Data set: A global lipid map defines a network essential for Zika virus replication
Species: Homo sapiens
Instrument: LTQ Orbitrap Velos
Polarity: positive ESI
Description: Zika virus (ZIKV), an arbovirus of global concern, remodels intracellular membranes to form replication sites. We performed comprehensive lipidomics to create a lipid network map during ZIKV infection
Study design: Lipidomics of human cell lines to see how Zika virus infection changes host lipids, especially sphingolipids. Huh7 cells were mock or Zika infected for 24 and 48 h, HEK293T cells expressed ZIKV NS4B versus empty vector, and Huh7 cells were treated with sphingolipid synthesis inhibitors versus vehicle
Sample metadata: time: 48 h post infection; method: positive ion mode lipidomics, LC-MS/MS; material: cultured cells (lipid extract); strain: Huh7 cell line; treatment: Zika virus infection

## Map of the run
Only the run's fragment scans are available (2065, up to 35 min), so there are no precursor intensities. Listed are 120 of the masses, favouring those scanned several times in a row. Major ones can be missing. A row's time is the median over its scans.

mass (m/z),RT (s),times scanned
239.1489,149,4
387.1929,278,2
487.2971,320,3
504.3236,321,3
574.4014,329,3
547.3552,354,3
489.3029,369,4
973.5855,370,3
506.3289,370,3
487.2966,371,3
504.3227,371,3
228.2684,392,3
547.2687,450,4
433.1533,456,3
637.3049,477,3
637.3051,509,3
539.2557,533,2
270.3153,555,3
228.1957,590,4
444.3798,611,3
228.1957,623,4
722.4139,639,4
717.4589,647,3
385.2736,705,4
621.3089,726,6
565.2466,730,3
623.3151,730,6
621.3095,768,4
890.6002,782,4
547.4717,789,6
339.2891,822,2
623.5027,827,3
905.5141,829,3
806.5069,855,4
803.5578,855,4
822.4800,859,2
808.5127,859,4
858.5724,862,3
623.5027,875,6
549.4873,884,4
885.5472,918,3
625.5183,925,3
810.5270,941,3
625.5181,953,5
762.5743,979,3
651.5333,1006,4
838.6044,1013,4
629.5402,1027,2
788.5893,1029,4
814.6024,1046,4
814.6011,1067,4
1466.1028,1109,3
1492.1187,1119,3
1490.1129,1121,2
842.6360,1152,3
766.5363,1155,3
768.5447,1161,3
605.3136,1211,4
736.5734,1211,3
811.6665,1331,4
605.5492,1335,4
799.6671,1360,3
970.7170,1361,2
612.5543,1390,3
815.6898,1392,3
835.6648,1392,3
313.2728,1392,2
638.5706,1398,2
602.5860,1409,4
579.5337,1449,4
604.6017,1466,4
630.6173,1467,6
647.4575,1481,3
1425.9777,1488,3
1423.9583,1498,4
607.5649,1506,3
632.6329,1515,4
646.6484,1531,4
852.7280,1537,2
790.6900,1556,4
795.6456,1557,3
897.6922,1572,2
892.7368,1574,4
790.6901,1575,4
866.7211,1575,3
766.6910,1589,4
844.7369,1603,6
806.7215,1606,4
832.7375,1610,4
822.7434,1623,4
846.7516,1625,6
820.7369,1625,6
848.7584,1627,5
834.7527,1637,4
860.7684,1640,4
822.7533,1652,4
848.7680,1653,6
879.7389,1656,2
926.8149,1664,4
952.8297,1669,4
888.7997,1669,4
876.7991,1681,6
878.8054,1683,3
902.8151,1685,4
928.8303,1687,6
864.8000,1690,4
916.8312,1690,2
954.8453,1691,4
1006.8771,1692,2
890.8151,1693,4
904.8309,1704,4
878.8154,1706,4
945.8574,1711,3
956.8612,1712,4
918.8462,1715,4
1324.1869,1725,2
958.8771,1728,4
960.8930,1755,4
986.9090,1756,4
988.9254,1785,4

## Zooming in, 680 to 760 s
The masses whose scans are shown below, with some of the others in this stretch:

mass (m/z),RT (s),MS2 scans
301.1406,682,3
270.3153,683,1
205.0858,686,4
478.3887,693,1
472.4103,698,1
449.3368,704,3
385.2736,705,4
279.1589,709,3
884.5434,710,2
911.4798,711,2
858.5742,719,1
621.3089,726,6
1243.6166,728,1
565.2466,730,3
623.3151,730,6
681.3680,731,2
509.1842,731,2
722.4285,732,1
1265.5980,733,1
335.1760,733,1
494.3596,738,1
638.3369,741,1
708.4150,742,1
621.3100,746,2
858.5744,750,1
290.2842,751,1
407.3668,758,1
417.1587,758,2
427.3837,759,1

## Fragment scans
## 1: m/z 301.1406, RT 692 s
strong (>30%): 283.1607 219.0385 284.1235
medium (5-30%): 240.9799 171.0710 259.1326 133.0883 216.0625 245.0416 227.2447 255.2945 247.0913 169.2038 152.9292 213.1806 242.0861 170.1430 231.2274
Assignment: The ion is C16H22NaO4+. This scan alone may not settle the call. Some main peaks are unassigned, so the spectrum may be mixed.

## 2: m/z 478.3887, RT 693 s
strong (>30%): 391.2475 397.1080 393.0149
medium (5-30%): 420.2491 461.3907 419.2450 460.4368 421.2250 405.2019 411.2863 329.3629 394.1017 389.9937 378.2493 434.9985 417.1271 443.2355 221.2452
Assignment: Best ion formula, uncertain: C29H52NO4+. Some main peaks are unassigned, so the spectrum may be mixed.

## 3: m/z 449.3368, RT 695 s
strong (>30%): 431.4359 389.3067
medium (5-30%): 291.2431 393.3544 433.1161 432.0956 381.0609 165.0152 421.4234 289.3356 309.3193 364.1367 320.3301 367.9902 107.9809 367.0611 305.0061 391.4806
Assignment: Best ion formula, uncertain: C26H45N2O4+. This scan alone may not settle the call. Some main peaks are unassigned, so the spectrum may be mixed.

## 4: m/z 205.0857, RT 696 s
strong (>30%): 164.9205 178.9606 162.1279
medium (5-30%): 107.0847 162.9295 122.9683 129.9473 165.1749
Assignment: Likely inorganic or metal-containing ion.

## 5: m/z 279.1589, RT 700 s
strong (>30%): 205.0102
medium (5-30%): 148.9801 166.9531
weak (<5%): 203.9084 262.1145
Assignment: Best ion formula, uncertain: C16H23O4+. This scan alone may not settle the call. Some main peaks are unassigned, so the spectrum may be mixed.

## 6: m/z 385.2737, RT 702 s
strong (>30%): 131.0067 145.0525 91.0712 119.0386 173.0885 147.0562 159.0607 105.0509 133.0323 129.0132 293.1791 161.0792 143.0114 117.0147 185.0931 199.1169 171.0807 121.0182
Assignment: The ion is C25H37O3+. This scan alone may not settle the call. Some main peaks are unassigned, so the spectrum may be mixed.

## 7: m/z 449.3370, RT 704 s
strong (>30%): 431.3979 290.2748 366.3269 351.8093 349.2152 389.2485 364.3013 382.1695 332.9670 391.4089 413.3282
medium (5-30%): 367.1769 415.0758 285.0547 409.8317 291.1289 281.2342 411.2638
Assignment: Best ion formula, uncertain: C26H45N2O4+. This scan alone may not settle the call. Some main peaks are unassigned, so the spectrum may be mixed.

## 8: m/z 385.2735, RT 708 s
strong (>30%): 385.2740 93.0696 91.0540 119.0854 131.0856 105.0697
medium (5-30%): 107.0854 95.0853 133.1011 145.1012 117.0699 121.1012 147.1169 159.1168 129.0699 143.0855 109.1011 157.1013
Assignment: The ion is C25H37O3+.
Fragment ions:
- 91.0540 C7H7+
- 93.0696 C7H9+
- 95.0853 C7H11+
- 105.0697 C8H9+
- 107.0854 C8H11+
- 109.1011 C8H13+
- 117.0699 C9H9+
- 119.0854 C9H11+
- 121.1012 C9H13+
- 129.0699 C10H9+
- 131.0856 C10H11+
- 133.1011 C10H13+
- 143.0855 C11H11+
- 145.1012 C11H13+
- 147.1169 C11H15+
- 157.1013 C12H13+
- 159.1168 C12H15+
- 385.2740 C25H37O3+ (precursor)

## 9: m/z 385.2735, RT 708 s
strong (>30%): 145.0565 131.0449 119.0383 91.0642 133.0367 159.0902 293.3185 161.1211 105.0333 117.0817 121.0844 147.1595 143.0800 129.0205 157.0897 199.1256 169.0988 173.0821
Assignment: The ion is C25H37O3+. This scan alone may not settle the call. Some main peaks are unassigned, so the spectrum may be mixed.

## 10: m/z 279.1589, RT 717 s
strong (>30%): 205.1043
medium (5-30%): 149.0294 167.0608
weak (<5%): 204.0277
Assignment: The ion is C16H23O4+. This scan alone may not settle the call. Some main peaks are unassigned, so the spectrum may be mixed.

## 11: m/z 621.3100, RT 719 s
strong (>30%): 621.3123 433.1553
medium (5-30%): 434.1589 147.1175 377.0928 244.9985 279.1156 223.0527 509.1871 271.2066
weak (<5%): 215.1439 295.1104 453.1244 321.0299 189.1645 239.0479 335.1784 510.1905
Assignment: Likely formula C33H50O7P2 ([M+H]+, ion C33H51O7P2+). This scan alone may not settle the call.
Fragment ions:
- 147.1175 C11H15+
- 189.1645 C14H21+
- 215.1439 C15H19O+
- 223.0527 C11H12O3P+
- 244.9985 C5H11O7P2+
- 271.2066 C19H27O+
- 377.0928 C15H23O7P2+
- 433.1553 C19H31O7P2+ (loss of C14H20)
- 453.1244 C21H27O7P2+ (loss of C12H24)
- 509.1871 C25H35O7P2+ (loss of C8H16)
- 621.3123 C33H51O7P2+ (precursor)
Chance of each structure for C33H50O7P2 [M+H]+:
- CC(C)(C)c1ccc(OP2OCC3(CO2)COP(=O)(Oc2ccc(C(C)(C)C)cc2C(C)(C)C)OC3)c(C(C)(C)C)c1 0.29
- CC(C)(C)c1ccc(OP2(=O)OCC3(CO2)COP(=O)(c2ccc(C(C)(C)C)cc2C(C)(C)C)OC3)c(C(C)(C)C)c1 (in silico) 0.03
- something else 0.68

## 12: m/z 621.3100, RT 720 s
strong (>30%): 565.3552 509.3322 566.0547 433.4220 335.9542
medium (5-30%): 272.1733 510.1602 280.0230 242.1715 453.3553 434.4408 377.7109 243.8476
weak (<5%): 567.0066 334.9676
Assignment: The ion is C33H51O7P2+. This scan alone may not settle the call. Some main peaks are unassigned, so the spectrum may be mixed.

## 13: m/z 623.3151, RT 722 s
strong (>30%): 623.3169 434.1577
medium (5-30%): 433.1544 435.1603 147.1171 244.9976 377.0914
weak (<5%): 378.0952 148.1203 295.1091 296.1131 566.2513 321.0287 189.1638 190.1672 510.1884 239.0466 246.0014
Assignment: Best ion formula, uncertain: C33H51O7P2+. The selected precursor is its M+2 isotope peak.

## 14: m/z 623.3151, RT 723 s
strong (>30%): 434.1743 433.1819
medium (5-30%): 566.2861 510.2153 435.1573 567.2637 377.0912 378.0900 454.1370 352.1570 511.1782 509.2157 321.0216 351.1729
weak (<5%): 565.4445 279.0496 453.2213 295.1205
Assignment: Best ion formula, uncertain: C33H51O7P2+. The selected precursor is its M+2 isotope peak.

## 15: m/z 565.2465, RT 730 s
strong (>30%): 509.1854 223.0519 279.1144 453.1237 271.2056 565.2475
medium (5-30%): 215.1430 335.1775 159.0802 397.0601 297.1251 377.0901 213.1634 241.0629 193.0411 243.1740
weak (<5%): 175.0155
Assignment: Best ion formula, uncertain: C29H43O7P2+.
Fragment ions:
- 159.0802 C11H11O+
- 213.1634 C16H21+
- 215.1430 C15H19O+
- 223.0519 C11H12O3P+
- 241.0629 C11H14O4P+
- 243.1740 C17H23O+
- 271.2056 C19H27O+
- 279.1144 C15H20O3P+
- 297.1251 C15H22O4P+
- 335.1775 C19H28O3P+
- 377.0901 C15H23O7P2+ (loss of C14H20)
- 397.0601 C17H19O7P2+ (loss of C12H24)
- 453.1237 C21H27O7P2+ (loss of C8H16)
- 509.1854 C25H35O7P2+ (loss of C4H8)
- 565.2475 C29H43O7P2+ (precursor)

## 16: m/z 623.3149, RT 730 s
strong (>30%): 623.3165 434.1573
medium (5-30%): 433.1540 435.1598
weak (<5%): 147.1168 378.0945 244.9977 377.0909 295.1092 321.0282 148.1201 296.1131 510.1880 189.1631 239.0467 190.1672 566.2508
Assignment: Best ion formula, uncertain: C33H51O7P2+. The selected precursor is its M+2 isotope peak.

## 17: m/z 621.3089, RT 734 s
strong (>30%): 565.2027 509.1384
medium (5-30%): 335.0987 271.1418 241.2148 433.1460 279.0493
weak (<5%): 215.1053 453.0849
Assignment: The ion is C33H51O7P2+. This scan alone may not settle the call. Some main peaks are unassigned, so the spectrum may be mixed.

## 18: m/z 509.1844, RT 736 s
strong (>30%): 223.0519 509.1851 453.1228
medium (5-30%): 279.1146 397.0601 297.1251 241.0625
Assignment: Likely metal adduct ion.

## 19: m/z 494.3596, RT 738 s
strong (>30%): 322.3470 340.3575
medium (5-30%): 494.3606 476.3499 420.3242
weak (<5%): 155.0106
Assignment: Lipid LPE O-20:1 (C25H52NO6P, [M+H]+); chains and positions are not fixed.
Fragment ions:
- 155.0106 C3H8O5P+
- 322.3470 C22H44N+ (loss of C3H9O6P)
- 340.3575 C22H46NO+ (loss of C3H7O5P)
- 420.3242 C22H47NO4P+ (loss of C3H6O2)
- 476.3499 C25H51NO5P+ (loss of H2O)
- 494.3606 C25H53NO6P+ (precursor)

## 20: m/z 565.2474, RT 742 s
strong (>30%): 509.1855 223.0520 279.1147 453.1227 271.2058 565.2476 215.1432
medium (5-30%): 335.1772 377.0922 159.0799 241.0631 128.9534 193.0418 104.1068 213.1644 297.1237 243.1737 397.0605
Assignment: Best ion formula, uncertain: C29H43O7P2+.
Fragment ions:
- 159.0799 C11H11O+
- 213.1644 C16H21+
- 215.1432 C15H19O+
- 223.0520 C11H12O3P+
- 241.0631 C11H14O4P+
- 243.1737 C17H23O+
- 271.2058 C19H27O+
- 279.1147 C15H20O3P+
- 297.1237 C15H22O4P+
- 335.1772 C19H28O3P+
- 377.0922 C15H23O7P2+ (loss of C14H20)
- 397.0605 C17H19O7P2+ (loss of C12H24)
- 453.1227 C21H27O7P2+ (loss of C8H16)
- 509.1855 C25H35O7P2+ (loss of C4H8)
- 565.2476 C29H43O7P2+ (precursor)

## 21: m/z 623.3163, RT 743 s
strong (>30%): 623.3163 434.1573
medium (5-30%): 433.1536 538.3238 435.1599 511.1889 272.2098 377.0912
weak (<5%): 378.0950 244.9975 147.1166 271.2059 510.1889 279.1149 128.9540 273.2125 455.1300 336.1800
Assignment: Best ion formula, uncertain: C33H51O7P2+. The selected precursor is its M+2 isotope peak.

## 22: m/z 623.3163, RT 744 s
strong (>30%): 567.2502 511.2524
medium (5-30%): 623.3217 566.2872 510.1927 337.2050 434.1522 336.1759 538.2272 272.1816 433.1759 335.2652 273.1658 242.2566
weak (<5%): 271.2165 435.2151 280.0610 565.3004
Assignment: Best ion formula, uncertain: C33H51O7P2+. The selected precursor is its M+2 isotope peak.

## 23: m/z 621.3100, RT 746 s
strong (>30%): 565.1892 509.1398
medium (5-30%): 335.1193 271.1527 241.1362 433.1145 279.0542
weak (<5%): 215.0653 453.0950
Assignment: The ion is C33H51O7P2+. This scan alone may not settle the call. Some main peaks are unassigned, so the spectrum may be mixed.

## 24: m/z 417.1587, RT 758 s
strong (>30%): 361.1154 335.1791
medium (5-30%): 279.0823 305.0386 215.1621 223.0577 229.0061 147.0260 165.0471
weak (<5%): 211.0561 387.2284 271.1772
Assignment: Best ion formula, uncertain: C19H31O6P2+. This scan alone may not settle the call. Some main peaks are unassigned, so the spectrum may be mixed.

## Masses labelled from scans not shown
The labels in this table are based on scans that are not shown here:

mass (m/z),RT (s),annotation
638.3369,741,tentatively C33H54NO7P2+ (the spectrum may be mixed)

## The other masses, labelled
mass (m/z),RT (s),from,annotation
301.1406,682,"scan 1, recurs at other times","probably C16H22NaO4+ (the spectrum may be mixed) (perhaps background, or a peak's tail)"
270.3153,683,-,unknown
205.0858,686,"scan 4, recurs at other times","probably an inorganic or metal-containing ion (perhaps background, or a peak's tail)"
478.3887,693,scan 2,tentatively C29H52NO4+ (the spectrum may be mixed)
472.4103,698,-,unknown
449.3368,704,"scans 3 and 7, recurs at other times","tentatively C26H45N2O4+ (the spectrum may be mixed) (perhaps background, or a peak's tail)"
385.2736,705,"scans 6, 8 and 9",probably C25H37O3+ (the spectrum may be mixed)
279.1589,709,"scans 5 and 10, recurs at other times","tentatively C16H23O4+ (the spectrum may be mixed) (perhaps background, or a peak's tail)"
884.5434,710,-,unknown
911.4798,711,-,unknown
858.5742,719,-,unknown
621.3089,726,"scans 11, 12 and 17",probably C33H50O7P2 [M+H]+
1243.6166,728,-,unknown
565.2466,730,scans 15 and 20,tentatively C29H43O7P2+
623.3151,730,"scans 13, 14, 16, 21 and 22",perhaps an isotope peak of C33H51O7P2+
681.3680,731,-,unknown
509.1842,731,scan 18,probably a metal adduct ion
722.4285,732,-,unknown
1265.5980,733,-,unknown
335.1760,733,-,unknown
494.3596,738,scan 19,"LPE O-20:1, C25H52NO6P [M+H]+"
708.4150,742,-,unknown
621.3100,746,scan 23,probably C33H51O7P2+ (the spectrum may be mixed)
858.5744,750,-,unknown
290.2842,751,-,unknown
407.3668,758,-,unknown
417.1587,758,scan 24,tentatively C19H31O6P2+ (the spectrum may be mixed)
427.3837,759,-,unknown